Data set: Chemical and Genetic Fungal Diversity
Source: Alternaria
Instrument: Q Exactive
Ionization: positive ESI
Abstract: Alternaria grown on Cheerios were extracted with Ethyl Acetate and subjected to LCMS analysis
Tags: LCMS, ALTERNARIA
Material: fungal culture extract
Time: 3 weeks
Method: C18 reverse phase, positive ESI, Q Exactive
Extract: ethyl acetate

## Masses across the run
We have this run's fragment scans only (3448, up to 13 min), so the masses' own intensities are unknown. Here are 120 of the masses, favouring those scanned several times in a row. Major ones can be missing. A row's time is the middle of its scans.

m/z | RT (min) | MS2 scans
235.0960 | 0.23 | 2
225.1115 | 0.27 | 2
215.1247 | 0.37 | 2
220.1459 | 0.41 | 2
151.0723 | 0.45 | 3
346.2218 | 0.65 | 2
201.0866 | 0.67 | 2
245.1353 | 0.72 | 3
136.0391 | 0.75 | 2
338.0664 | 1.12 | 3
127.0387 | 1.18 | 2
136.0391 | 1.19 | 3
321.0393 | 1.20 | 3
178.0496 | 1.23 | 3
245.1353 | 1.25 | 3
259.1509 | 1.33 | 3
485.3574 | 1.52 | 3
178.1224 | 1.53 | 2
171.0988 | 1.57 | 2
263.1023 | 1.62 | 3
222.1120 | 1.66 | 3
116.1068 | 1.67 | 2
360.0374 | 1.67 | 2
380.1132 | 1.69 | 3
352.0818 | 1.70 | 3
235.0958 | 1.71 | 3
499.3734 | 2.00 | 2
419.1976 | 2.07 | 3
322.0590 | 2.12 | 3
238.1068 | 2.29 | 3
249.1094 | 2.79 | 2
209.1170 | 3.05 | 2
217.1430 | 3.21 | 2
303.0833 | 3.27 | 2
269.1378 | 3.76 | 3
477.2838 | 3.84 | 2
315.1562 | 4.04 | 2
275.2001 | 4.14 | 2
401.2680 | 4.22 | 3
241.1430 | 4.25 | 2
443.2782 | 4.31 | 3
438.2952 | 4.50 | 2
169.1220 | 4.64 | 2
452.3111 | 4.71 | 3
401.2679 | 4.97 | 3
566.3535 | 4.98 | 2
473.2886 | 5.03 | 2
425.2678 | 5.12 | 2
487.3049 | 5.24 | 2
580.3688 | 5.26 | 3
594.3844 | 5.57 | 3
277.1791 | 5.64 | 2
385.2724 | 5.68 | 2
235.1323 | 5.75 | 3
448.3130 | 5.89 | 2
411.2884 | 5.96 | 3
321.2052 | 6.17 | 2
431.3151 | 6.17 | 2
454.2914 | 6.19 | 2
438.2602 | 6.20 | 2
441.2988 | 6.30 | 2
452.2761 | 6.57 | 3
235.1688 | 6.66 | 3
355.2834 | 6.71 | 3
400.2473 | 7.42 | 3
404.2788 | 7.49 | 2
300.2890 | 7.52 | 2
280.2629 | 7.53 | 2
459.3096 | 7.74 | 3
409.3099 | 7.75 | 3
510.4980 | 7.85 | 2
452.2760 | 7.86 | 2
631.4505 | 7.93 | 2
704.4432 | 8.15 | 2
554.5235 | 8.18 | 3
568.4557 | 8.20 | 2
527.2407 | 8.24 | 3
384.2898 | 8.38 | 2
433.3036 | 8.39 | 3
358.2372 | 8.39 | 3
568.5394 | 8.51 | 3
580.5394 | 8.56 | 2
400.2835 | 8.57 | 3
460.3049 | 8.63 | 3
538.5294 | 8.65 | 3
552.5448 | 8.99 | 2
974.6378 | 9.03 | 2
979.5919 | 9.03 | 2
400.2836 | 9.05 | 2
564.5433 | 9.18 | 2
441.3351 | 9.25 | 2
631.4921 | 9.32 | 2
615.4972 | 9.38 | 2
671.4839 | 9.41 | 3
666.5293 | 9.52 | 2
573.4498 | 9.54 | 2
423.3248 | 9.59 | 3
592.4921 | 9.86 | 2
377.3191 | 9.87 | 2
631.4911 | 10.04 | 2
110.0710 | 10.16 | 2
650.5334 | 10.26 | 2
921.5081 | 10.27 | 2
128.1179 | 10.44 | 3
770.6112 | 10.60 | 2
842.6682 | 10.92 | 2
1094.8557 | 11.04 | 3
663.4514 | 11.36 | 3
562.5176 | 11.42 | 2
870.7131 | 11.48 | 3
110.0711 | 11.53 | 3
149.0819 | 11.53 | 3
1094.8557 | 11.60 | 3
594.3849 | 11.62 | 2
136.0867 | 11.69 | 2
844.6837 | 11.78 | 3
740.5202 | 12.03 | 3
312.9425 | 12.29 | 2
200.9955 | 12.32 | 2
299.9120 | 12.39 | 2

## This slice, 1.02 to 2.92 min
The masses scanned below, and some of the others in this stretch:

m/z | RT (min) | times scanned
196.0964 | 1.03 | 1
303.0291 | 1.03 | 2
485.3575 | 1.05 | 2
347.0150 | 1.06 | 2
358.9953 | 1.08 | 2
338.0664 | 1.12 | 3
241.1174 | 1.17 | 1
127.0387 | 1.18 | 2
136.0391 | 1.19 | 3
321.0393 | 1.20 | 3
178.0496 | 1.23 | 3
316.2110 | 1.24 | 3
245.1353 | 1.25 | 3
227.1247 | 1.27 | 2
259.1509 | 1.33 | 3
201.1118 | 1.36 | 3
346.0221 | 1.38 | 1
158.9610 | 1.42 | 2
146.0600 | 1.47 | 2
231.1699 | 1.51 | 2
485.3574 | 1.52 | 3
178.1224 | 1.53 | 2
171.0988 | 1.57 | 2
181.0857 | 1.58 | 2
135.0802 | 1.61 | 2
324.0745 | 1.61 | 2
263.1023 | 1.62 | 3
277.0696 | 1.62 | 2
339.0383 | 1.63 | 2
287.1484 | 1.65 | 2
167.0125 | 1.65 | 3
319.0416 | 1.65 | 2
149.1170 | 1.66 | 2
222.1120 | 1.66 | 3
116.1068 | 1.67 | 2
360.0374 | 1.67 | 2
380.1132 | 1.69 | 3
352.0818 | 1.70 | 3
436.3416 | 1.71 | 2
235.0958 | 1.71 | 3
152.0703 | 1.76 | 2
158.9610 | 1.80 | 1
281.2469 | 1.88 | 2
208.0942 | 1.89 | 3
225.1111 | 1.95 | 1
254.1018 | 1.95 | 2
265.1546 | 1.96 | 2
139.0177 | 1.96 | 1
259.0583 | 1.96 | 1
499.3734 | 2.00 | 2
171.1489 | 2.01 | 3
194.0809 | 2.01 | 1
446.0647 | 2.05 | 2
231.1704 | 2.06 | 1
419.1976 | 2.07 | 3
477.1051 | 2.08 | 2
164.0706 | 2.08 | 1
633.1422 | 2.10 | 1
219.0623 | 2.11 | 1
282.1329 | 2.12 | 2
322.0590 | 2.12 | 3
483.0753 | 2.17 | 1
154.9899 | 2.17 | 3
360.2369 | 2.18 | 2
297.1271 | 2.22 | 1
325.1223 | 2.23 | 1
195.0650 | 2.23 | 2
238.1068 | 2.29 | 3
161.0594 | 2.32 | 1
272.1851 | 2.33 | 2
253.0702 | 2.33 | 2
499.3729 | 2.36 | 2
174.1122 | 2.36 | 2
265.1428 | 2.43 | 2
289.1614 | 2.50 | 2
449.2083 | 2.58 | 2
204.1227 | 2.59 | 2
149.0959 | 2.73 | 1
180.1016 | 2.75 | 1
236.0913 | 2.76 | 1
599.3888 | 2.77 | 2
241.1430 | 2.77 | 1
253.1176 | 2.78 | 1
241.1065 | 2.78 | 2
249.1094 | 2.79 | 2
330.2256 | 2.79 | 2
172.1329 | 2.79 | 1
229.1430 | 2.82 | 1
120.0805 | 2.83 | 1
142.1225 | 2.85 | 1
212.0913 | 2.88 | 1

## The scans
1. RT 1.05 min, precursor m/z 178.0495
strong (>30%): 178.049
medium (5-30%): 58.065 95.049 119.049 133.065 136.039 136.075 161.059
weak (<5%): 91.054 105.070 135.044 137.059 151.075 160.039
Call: Composition C9H8NO3+; not identified further. This scan alone may not settle the call.

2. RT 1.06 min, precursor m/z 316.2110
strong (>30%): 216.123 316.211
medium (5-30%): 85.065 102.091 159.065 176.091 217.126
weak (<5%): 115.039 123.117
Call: [M+H]+ of C16H29NO5; best candidate, uncertain: COC(=O)CCC(=O)OCCN1C(C)(C)CC(O)CC1(C)C.
Annotated peaks:
- 85.065: C5H9O+
- 102.091: C5H12NO+
- 115.039: C5H7O3+
- 123.117: C9H15+
- 159.065: C7H11O4+
- 176.091: C7H14NO4+
- 216.123: C10H18NO4+
- 316.211: C16H30NO5+ (precursor)
Candidates for C16H29NO5 [M+H]+, with the chance of each:
- COC(=O)CCC(=O)OCCN1C(C)(C)CC(O)CC1(C)C 66%
- C=C(CC(=O)OC)OOCCN1C(C)(C)CC(O)CC1(C)C 6%
- COC(=O)CCC(=O)OCCN1C(C)(C)CCC(O)C1(C)C 3%
- not listed 25%

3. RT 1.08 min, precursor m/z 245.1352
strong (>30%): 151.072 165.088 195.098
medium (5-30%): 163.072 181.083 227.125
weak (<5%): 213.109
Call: Likely formula C8H16N6O3 ([M+H]+, ion C8H17N6O3+).
Annotated peaks:
- 163.072: C6H7N6+
- 165.088: C6H9N6+
- 181.083: C6H9N6O+
- 195.098: C7H11N6O+
- 213.109: C7H13N6O2+ (CH4O lost)
- 227.125: C8H15N6O2+ (H2O lost)

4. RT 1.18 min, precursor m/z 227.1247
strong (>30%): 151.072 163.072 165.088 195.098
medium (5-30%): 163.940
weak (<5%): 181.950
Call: Ion formula probably C10H20NaO4+. The call may need more than this one scan.
Annotated peaks:
- 151.072: C7H12NaO2+ (C3H8O2 lost)
- 165.088: C8H14NaO2+ (C2H6O2 lost)
- 195.098: C9H16NaO3+ (CH4O lost)

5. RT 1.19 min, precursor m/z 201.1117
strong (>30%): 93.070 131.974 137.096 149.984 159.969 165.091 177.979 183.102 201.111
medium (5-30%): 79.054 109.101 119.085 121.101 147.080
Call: Likely formula C10H16O4 ([M+H]+, ion C10H17O4+).
Annotated peaks:
- 79.054: C6H7+
- 93.070: C7H9+
- 109.101: C8H13+ (C2H4O4 lost)
- 119.085: C9H11+
- 137.096: C9H13O+ (CH2O2 + H2O lost)
- 147.080: C10H11O+ (3 H2O lost)
- 165.091: C10H13O2+ (2 H2O lost)
- 183.102: C10H15O3+ (H2O lost)
- 201.111: C10H17O4+ (precursor)

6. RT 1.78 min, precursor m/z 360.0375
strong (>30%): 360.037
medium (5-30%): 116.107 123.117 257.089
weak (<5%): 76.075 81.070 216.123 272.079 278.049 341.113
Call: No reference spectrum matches. No formula scored well. By mass alone: 123.117 C9H15+, 116.107 C6H14NO+, 81.070 C6H9+, 76.075 C3H10NO+.

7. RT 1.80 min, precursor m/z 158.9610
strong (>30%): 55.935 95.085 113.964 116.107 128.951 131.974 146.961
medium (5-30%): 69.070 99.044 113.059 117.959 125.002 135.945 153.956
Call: Probably not a sample metabolite as such: iron adduct ion, FeC3H5NO3+.

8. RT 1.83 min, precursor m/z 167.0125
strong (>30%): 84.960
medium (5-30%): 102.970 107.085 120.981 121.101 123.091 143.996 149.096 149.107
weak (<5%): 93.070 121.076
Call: Probably not a sample metabolite as such: calcium adduct ion, CaC5H7N2O2+. This scan alone may not settle the call.

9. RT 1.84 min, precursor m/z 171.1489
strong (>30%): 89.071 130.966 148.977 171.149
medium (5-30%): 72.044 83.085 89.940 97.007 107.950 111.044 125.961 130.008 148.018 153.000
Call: Ion formula probably C9H19N2O+. Much of the strong signal is not assigned to this ion.

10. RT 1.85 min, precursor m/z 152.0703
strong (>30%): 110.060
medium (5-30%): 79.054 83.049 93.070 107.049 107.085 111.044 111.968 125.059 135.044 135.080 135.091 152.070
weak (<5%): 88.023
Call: [M+H]+ of C8H9NO2; best candidate, uncertain: Acetaminophen, CC(=O)Nc1ccc(O)cc1.
Annotated peaks:
- 79.054: C6H7+ (C2H3NO2 lost)
- 83.049: C5H7O+ (C3H3NO lost)
- 93.070: C7H9+ (CHNO2 lost)
- 107.049: C7H7O+ (CH3NO lost)
- 110.060: C6H8NO+ (C2H2O lost)
- 111.044: C6H7O2+ (C2H3N lost)
- 125.059: C7H9O2+ (HCN lost)
- 135.044: C8H7O2+ (NH3 lost)
- 152.070: C8H10NO2+ (precursor)
Candidates for C8H9NO2 [M+H]+, with the chance of each:
- Acetaminophen, CC(=O)Nc1ccc(O)cc1 51%
- 3-Acetamidophenol, CC(=O)Nc1cccc(O)c1 13%
- N-(6-oxocyclohexa-1,4-dien-1-yl)acetamide, CC(=O)NC1=CCC=CC1=O 3%
- not listed 33%

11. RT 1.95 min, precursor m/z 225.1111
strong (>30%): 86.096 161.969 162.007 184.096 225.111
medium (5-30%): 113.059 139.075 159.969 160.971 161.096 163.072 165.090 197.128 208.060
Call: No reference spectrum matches. No formula scored well. Neutral losses: C2H4O2 to 165.090, CH2O2 + H2O to 161.096. By mass alone: 113.059 C6H9O2+, 86.096 C5H12N+.

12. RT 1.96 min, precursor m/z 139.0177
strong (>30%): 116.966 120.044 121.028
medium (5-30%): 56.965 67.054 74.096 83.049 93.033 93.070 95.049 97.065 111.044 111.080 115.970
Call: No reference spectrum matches. No formula scored well.

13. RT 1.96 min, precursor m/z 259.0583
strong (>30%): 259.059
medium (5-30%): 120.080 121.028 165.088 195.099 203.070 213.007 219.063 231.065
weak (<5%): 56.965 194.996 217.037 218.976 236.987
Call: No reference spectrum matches. No formula scored well. Neutral losses: CO to 231.065.

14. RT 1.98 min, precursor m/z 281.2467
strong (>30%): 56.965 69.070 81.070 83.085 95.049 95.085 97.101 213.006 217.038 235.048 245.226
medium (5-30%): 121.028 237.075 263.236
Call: Composition C18H33O2+; not identified further.
Annotated peaks:
- 69.070: C5H9+
- 81.070: C6H9+
- 83.085: C6H11+
- 95.049: C6H7O+
- 95.085: C7H11+
- 97.101: C7H13+
- 245.226: C18H29+ (2 H2O lost)
- 263.236: C18H31O+ (H2O lost)

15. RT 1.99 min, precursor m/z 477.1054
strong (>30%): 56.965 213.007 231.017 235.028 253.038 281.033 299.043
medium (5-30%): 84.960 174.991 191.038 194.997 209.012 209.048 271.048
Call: Likely metal adduct ion.

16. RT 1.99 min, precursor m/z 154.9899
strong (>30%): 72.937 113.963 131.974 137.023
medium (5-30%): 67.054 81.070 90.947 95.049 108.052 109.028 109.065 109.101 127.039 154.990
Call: Probably not a sample metabolite as such: iron adduct ion, FeC4H7N2O+.

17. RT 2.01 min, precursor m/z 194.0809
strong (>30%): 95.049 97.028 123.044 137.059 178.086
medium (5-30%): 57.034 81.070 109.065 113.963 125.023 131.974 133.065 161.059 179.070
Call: Composition C10H12NO3+; not identified further. This scan alone may not settle the call.
Annotated peaks:
- 57.034: C3H5O+
- 81.070: C6H9+
- 95.049: C6H7O+ (C4H5NO2 lost)
- 97.028: C5H5O2+ (C5H7NO lost)
- 109.065: C7H9O+ (C3H3NO2 lost)
- 123.044: C7H7O2+ (C3H5NO lost)
- 125.023: C6H5O3+ (C4H7N lost)
- 133.065: C9H9O+ (CH3NO2 lost)
- 137.059: C8H9O2+ (C2H3NO lost)

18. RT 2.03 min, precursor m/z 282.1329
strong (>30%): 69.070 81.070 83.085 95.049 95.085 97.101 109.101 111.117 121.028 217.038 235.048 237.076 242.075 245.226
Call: Likely formula C14H16O5 ([M+NH4]+, ion C14H20NO5+).
Annotated peaks:
- 69.070: C5H9+
- 81.070: C6H9+
- 83.085: C6H11+
- 95.049: C6H7O+
- 95.085: C7H11+
- 97.101: C7H13+
- 109.101: C8H13+
- 111.117: C8H15+
- 121.028: C7H5O2+
- 237.076: C12H13O5+ (C2H7N lost)
Candidates for C14H16O5 [M+NH4]+, with the chance of each:
- ethyl 4,6-dimethoxy-3-methyl-1-benzofuran-2-carboxylate, CCOC(=O)c1oc2cc(OC)cc(OC)c2c1C 12%
- CCOC(=O)c1c(C)oc2cc(OCC)c(O)cc12 8%
- ethyl 5,6-dimethoxy-2-methyl-1-benzofuran-3-carboxylate, CCOC(=O)c1c(C)oc2cc(OC)c(OC)cc12 8%
- not listed 72%

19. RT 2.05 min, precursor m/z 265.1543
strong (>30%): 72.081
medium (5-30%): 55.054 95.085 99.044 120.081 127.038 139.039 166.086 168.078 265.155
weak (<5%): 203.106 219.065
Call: Tentatively Valylphenylalanine, CC(C)C(N)C(=O)NC(Cc1ccccc1)C(=O)O or a related isomer (C14H20N2O3, [M+H]+).
Annotated peaks:
- 55.054: C4H7+
- 72.081: C4H10N+
- 95.085: C7H11+
- 99.044: C5H7O2+
- 120.081: C8H10N+
- 127.038: C6H7O3+
- 139.039: C7H7O3+
- 166.086: C9H12NO2+ (C5H9NO lost)
- 203.106: C13H15O2+ (CH6N2O lost)
- 265.155: C14H21N2O3+ (precursor)

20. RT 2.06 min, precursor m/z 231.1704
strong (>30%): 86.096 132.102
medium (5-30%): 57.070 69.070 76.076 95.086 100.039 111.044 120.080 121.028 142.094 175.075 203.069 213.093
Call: Ion formula probably C11H23N2O3+. The call may need more than this one scan.
Annotated peaks:
- 57.070: C4H9+
- 69.070: C5H9+
- 76.076: C3H10NO+
- 86.096: C5H12N+
- 95.086: C7H11+
- 100.039: C4H6NO2+
- 111.044: C6H7O2+
- 120.080: C8H10N+
- 121.028: C7H5O2+
- 132.102: C6H14NO2+ (C5H9NO lost)

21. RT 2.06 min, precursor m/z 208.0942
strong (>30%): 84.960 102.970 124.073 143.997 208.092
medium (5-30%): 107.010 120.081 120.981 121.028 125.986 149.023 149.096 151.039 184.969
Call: Composition C9H15NNaO3+; not identified further. Another ion of the same compound would help confirm this.

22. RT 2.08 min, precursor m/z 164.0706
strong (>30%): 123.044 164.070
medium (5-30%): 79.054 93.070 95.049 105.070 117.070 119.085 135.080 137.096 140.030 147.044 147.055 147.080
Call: Ion formula probably C9H10NO2+.
Annotated peaks:
- 79.054: C6H7+ (C3H3NO2 lost)
- 93.070: C7H9+ (C2HNO2 lost)
- 95.049: C6H7O+ (C3H3NO lost)
- 105.070: C8H9+ (CHNO2 lost)
- 123.044: C7H7O2+ (C2H3N lost)
- 147.044: C9H7O2+ (NH3 lost)
- 164.070: C9H10NO2+ (precursor)

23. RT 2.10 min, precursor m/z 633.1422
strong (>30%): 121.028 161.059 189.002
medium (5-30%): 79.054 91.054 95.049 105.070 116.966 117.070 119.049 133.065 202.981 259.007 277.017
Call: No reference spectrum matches. Candidate ion formulas, none certain: C33H31O9P2+ 0.08. By mass alone: 117.070 C9H9+, 105.070 C8H9+, 95.049 C6H7O+, 91.054 C7H7+, 79.054 C6H7+.

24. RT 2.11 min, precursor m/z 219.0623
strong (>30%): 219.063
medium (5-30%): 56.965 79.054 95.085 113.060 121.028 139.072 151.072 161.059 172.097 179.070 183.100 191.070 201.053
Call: Likely formula C10H12O4 ([M+Na]+, ion C10H12NaO4+). This scan alone may not settle the call.
Annotated peaks:
- 79.054: C6H7+
- 95.085: C7H11+
- 113.060: C6H9O2+
- 121.028: C7H5O2+ (C3H7NaO2 lost)
- 161.059: C10H9O2+
- 179.070: C10H11O3+ (HNaO lost)
- 219.063: C10H12NaO4+ (precursor)

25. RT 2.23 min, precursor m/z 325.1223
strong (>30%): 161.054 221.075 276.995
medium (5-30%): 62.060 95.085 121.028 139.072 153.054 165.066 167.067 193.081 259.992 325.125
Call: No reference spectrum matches. No formula scored well. Neutral losses: C5H8O4 to 193.081. By mass alone: 153.054 C8H9O3+, 95.085 C7H11+, 62.060 C2H8NO+.

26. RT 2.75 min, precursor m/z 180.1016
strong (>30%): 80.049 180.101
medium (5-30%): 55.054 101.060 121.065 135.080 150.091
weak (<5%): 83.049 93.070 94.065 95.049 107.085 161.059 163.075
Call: Composition C10H14NO2+; not identified further.
Annotated peaks:
- 55.054: C4H7+
- 80.049: C5H6N+
- 83.049: C5H7O+ (C5H7NO lost)
- 93.070: C7H9+ (C3H5NO2 lost)
- 94.065: C6H8N+ (C4H6O2 lost)
- 95.049: C6H7O+ (C4H7NO lost)
- 101.060: C5H9O2+ (C5H5N lost)
- 107.085: C8H11+ (C2H3NO2 lost)
- 121.065: C8H9O+ (C2H5NO lost)
- 135.080: C9H11O+ (CH3NO lost)
- 150.091: C9H12NO+ (CH2O lost)
- 163.075: C10H11O2+ (NH3 lost)
- 180.101: C10H14NO2+ (precursor)

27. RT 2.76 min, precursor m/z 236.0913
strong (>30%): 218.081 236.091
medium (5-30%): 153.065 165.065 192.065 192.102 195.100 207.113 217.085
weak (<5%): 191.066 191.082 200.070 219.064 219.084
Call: Composition C12H14NO4+; not identified further.
Annotated peaks:
- 192.065: C10H10NO3+ (C2H4O lost)
- 192.102: C11H14NO2+ (CO2 lost)
- 200.070: C12H10NO2+ (2 H2O lost)
- 218.081: C12H12NO3+ (H2O lost)
- 219.064: C12H11O4+ (NH3 lost)
- 236.091: C12H14NO4+ (precursor)

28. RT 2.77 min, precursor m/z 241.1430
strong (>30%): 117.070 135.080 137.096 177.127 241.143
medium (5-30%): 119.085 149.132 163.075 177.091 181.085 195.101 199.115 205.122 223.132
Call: Likely formula C13H20O4 ([M+H]+, ion C13H21O4+).
Annotated peaks:
- 117.070: C9H9+
- 119.085: C9H11+
- 135.080: C9H11O+
- 137.096: C9H13O+
- 149.132: C11H17+ (C2H4O4 lost)
- 163.075: C10H11O2+
- 177.091: C11H13O2+
- 177.127: C12H17O+ (CH2O2 + H2O lost)
- 181.085: C10H13O3+ (C3H8O lost)
- 195.101: C11H15O3+ (C2H6O lost)
- 205.122: C13H17O2+ (2 H2O lost)
- 223.132: C13H19O3+ (H2O lost)
- 241.143: C13H21O4+ (precursor)

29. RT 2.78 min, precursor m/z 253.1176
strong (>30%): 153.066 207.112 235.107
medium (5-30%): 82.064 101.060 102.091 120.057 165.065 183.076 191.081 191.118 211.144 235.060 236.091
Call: Composition C12H17N2O4+; not identified further.
Annotated peaks:
- 82.064: C5H8N+
- 101.060: C5H9O2+
- 102.091: C5H12NO+
- 153.066: C7H9N2O2+
- 165.065: C8H9N2O2+ (C4H8O2 lost)
- 183.076: C8H11N2O3+ (C4H6O lost)
- 191.081: C10H11N2O2+ (C2H6O2 lost)
- 191.118: C11H15N2O+ (CH2O3 lost)
- 207.112: C11H15N2O2+ (CH2O2 lost)
- 235.107: C12H15N2O3+ (H2O lost)
- 236.091: C12H14NO4+ (NH3 lost)

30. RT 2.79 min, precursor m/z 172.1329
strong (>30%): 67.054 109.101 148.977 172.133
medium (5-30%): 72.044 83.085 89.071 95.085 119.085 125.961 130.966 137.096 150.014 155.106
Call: Likely formula C9H14O2 ([M+NH4]+, ion C9H18NO2+).
Annotated peaks:
- 67.054: C5H7+
- 83.085: C6H11+ (C3H7NO2 lost)
- 95.085: C7H11+ (C2H7NO2 lost)
- 109.101: C8H13+ (CH5NO2 lost)
- 119.085: C9H11+ (2 H2O + NH3 lost)
- 137.096: C9H13O+ (H2O + NH3 lost)
- 155.106: C9H15O2+ (NH3 lost)
- 172.133: C9H18NO2+ (precursor)

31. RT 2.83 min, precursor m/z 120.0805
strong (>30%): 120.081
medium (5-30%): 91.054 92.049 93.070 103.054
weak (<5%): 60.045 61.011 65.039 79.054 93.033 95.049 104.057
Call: Composition C8H10N+; not identified further. Possibly formed in the source.
Annotated peaks:
- 65.039: C5H5+ (C3H5N lost)
- 79.054: C6H7+ (C2H3N lost)
- 91.054: C7H7+ (CH3N lost)
- 92.049: C6H6N+ (C2H4 lost)
- 93.070: C7H9+ (HCN lost)
- 103.054: C8H7+ (NH3 lost)
- 120.081: C8H10N+ (precursor)

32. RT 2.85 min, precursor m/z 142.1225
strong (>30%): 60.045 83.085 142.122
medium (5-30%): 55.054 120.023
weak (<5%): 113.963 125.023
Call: Likely formula C8H15NO ([M+H]+, ion C8H16NO+).
Annotated peaks:
- 55.054: C4H7+ (C4H9NO lost)
- 60.045: C2H6NO+ (C6H10 lost)
- 83.085: C6H11+ (C2H5NO lost)
- 142.122: C8H16NO+ (precursor)
Candidates for C8H15NO [M+H]+, with the chance of each:
- N-Cyclohexylacetamide, CC(=O)NC1CCCCC1 47%
- not listed 53%

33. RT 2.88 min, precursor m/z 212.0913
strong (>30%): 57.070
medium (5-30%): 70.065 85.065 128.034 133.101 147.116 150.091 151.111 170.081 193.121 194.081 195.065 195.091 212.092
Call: Composition C10H14NO4+; not identified further.
Annotated peaks:
- 57.070: C4H9+
- 70.065: C4H8N+
- 85.065: C5H9O+
- 128.034: C5H6NO3+ (C5H8O lost)
- 150.091: C9H12NO+ (CH2O3 lost)
- 170.081: C8H12NO3+ (C2H2O lost)
- 194.081: C10H12NO3+ (H2O lost)
- 195.065: C10H11O4+ (NH3 lost)
- 212.092: C10H14NO4+ (precursor)

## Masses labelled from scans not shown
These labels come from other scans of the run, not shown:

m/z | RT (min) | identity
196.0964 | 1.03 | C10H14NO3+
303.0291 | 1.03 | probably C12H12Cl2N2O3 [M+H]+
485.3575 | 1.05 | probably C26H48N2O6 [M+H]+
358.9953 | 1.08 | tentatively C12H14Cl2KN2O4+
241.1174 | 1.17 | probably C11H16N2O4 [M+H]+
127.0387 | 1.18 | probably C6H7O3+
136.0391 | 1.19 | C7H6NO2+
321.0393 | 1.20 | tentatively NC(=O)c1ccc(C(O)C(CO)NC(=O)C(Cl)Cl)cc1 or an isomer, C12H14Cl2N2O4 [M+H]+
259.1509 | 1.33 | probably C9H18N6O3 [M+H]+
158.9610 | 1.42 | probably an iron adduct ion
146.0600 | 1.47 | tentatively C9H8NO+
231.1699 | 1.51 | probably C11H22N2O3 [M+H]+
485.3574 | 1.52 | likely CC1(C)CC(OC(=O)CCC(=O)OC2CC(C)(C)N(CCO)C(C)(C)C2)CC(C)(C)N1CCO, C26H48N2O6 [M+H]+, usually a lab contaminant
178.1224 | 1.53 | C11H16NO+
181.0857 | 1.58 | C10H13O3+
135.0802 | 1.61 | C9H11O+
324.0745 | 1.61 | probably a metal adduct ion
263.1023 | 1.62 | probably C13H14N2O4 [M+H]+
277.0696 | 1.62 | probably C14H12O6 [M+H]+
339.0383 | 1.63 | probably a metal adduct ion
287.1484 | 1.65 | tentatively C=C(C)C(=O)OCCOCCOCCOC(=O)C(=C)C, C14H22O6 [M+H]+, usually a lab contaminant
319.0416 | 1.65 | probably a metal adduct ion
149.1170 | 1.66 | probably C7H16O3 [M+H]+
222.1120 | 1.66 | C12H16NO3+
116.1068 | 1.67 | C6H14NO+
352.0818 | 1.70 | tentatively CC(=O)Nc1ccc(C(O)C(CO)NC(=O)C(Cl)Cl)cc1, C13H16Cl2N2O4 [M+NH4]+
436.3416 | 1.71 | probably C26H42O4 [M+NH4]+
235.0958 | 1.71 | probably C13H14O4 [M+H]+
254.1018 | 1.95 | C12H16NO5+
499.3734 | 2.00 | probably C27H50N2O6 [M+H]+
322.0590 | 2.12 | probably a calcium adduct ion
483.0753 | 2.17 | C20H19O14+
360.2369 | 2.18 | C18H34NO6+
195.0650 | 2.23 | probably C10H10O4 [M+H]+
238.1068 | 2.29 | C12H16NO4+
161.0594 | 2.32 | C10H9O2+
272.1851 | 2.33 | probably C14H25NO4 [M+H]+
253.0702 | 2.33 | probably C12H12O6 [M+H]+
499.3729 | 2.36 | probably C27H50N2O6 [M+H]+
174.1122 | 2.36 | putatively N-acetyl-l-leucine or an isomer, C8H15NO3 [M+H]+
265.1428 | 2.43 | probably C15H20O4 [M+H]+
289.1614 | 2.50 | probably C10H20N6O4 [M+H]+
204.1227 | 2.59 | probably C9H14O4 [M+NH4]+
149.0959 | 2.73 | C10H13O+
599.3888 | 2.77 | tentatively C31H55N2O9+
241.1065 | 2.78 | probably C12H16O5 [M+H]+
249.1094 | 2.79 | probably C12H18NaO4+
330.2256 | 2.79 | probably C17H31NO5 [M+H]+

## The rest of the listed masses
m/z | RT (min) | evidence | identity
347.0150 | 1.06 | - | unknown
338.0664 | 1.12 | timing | probably [M+NH4]+ of the molecule that gives 321.0393 (tentatively NC(=O)c1ccc(C(O)C(CO)NC(=O)C(Cl)Cl)cc1 or an isomer)
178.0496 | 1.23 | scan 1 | probably C9H8NO3+
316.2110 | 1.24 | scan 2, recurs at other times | tentatively COC(=O)CCC(=O)OCCN1C(C)(C)CC(O)CC1(C)C, C16H29NO5 [M+H]+, usually a lab contaminant (perhaps background, or a peak's tail)
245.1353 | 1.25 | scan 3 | probably C8H16N6O3 [M+H]+
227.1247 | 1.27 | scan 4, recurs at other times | tentatively C10H20NaO4+ (perhaps background, or a peak's tail)
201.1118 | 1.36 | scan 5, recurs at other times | probably C10H16O4 [M+H]+ (perhaps background, or a peak's tail)
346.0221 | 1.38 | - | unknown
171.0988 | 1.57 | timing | probably [M+Na]+ of the molecule that gives 149.1170 (C7H16O3)
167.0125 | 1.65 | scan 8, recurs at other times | probably a calcium adduct ion (perhaps background, or a peak's tail)
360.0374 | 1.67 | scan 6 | unknown
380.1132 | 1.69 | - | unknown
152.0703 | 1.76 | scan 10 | tentatively Acetaminophen, C8H9NO2 [M+H]+
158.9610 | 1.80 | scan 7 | probably an iron adduct ion
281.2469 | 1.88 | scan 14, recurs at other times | C18H33O2+ (perhaps background, or a peak's tail)
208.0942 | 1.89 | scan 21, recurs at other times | probably C9H15NNaO3+ (perhaps background, or a peak's tail)
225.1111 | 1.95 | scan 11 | unknown
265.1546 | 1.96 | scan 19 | tentatively Valylphenylalanine or an isomer, C14H20N2O3 [M+H]+
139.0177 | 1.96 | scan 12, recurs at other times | unknown (perhaps background, or a peak's tail)
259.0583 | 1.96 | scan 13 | unknown
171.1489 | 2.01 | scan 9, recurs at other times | tentatively C9H19N2O+ (the spectrum may be mixed) (perhaps background, or a peak's tail)
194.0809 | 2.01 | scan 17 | probably C10H12NO3+
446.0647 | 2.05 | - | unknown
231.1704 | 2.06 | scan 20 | tentatively C11H23N2O3+
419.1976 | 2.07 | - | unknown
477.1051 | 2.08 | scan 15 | probably a metal adduct ion
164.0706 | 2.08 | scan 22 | tentatively C9H10NO2+
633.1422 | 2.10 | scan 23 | unknown
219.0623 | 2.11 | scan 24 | probably C10H12O4 [M+Na]+
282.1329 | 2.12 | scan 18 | probably C14H16O5 [M+NH4]+
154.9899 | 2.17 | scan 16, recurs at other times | probably an iron adduct ion (perhaps background, or a peak's tail)
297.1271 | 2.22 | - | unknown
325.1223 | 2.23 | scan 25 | unknown
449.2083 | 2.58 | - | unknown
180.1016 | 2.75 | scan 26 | C10H14NO2+
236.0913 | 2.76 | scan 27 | C12H14NO4+
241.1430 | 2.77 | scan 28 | probably C13H20O4 [M+H]+
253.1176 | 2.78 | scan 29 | C12H17N2O4+
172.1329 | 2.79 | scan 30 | probably C9H14O2 [M+NH4]+
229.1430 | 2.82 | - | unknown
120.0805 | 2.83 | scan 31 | C8H10N+
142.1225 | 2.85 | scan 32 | probably C8H15NO [M+H]+
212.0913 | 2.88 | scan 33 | C10H14NO4+

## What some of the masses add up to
- At 1.20 min, 2 masses probably come from one molecule, tentatively NC(=O)c1ccc(C(O)C(CO)NC(=O)C(Cl)Cl)cc1 or an isomer (C12H14Cl2N2O4): 321.0393 [M+H]+ and 338.0664 [M+NH4]+.
- At 1.66 min, 2 masses probably come from one molecule, C7H16O3: 149.1170 [M+H]+ and 171.0988 [M+Na]+.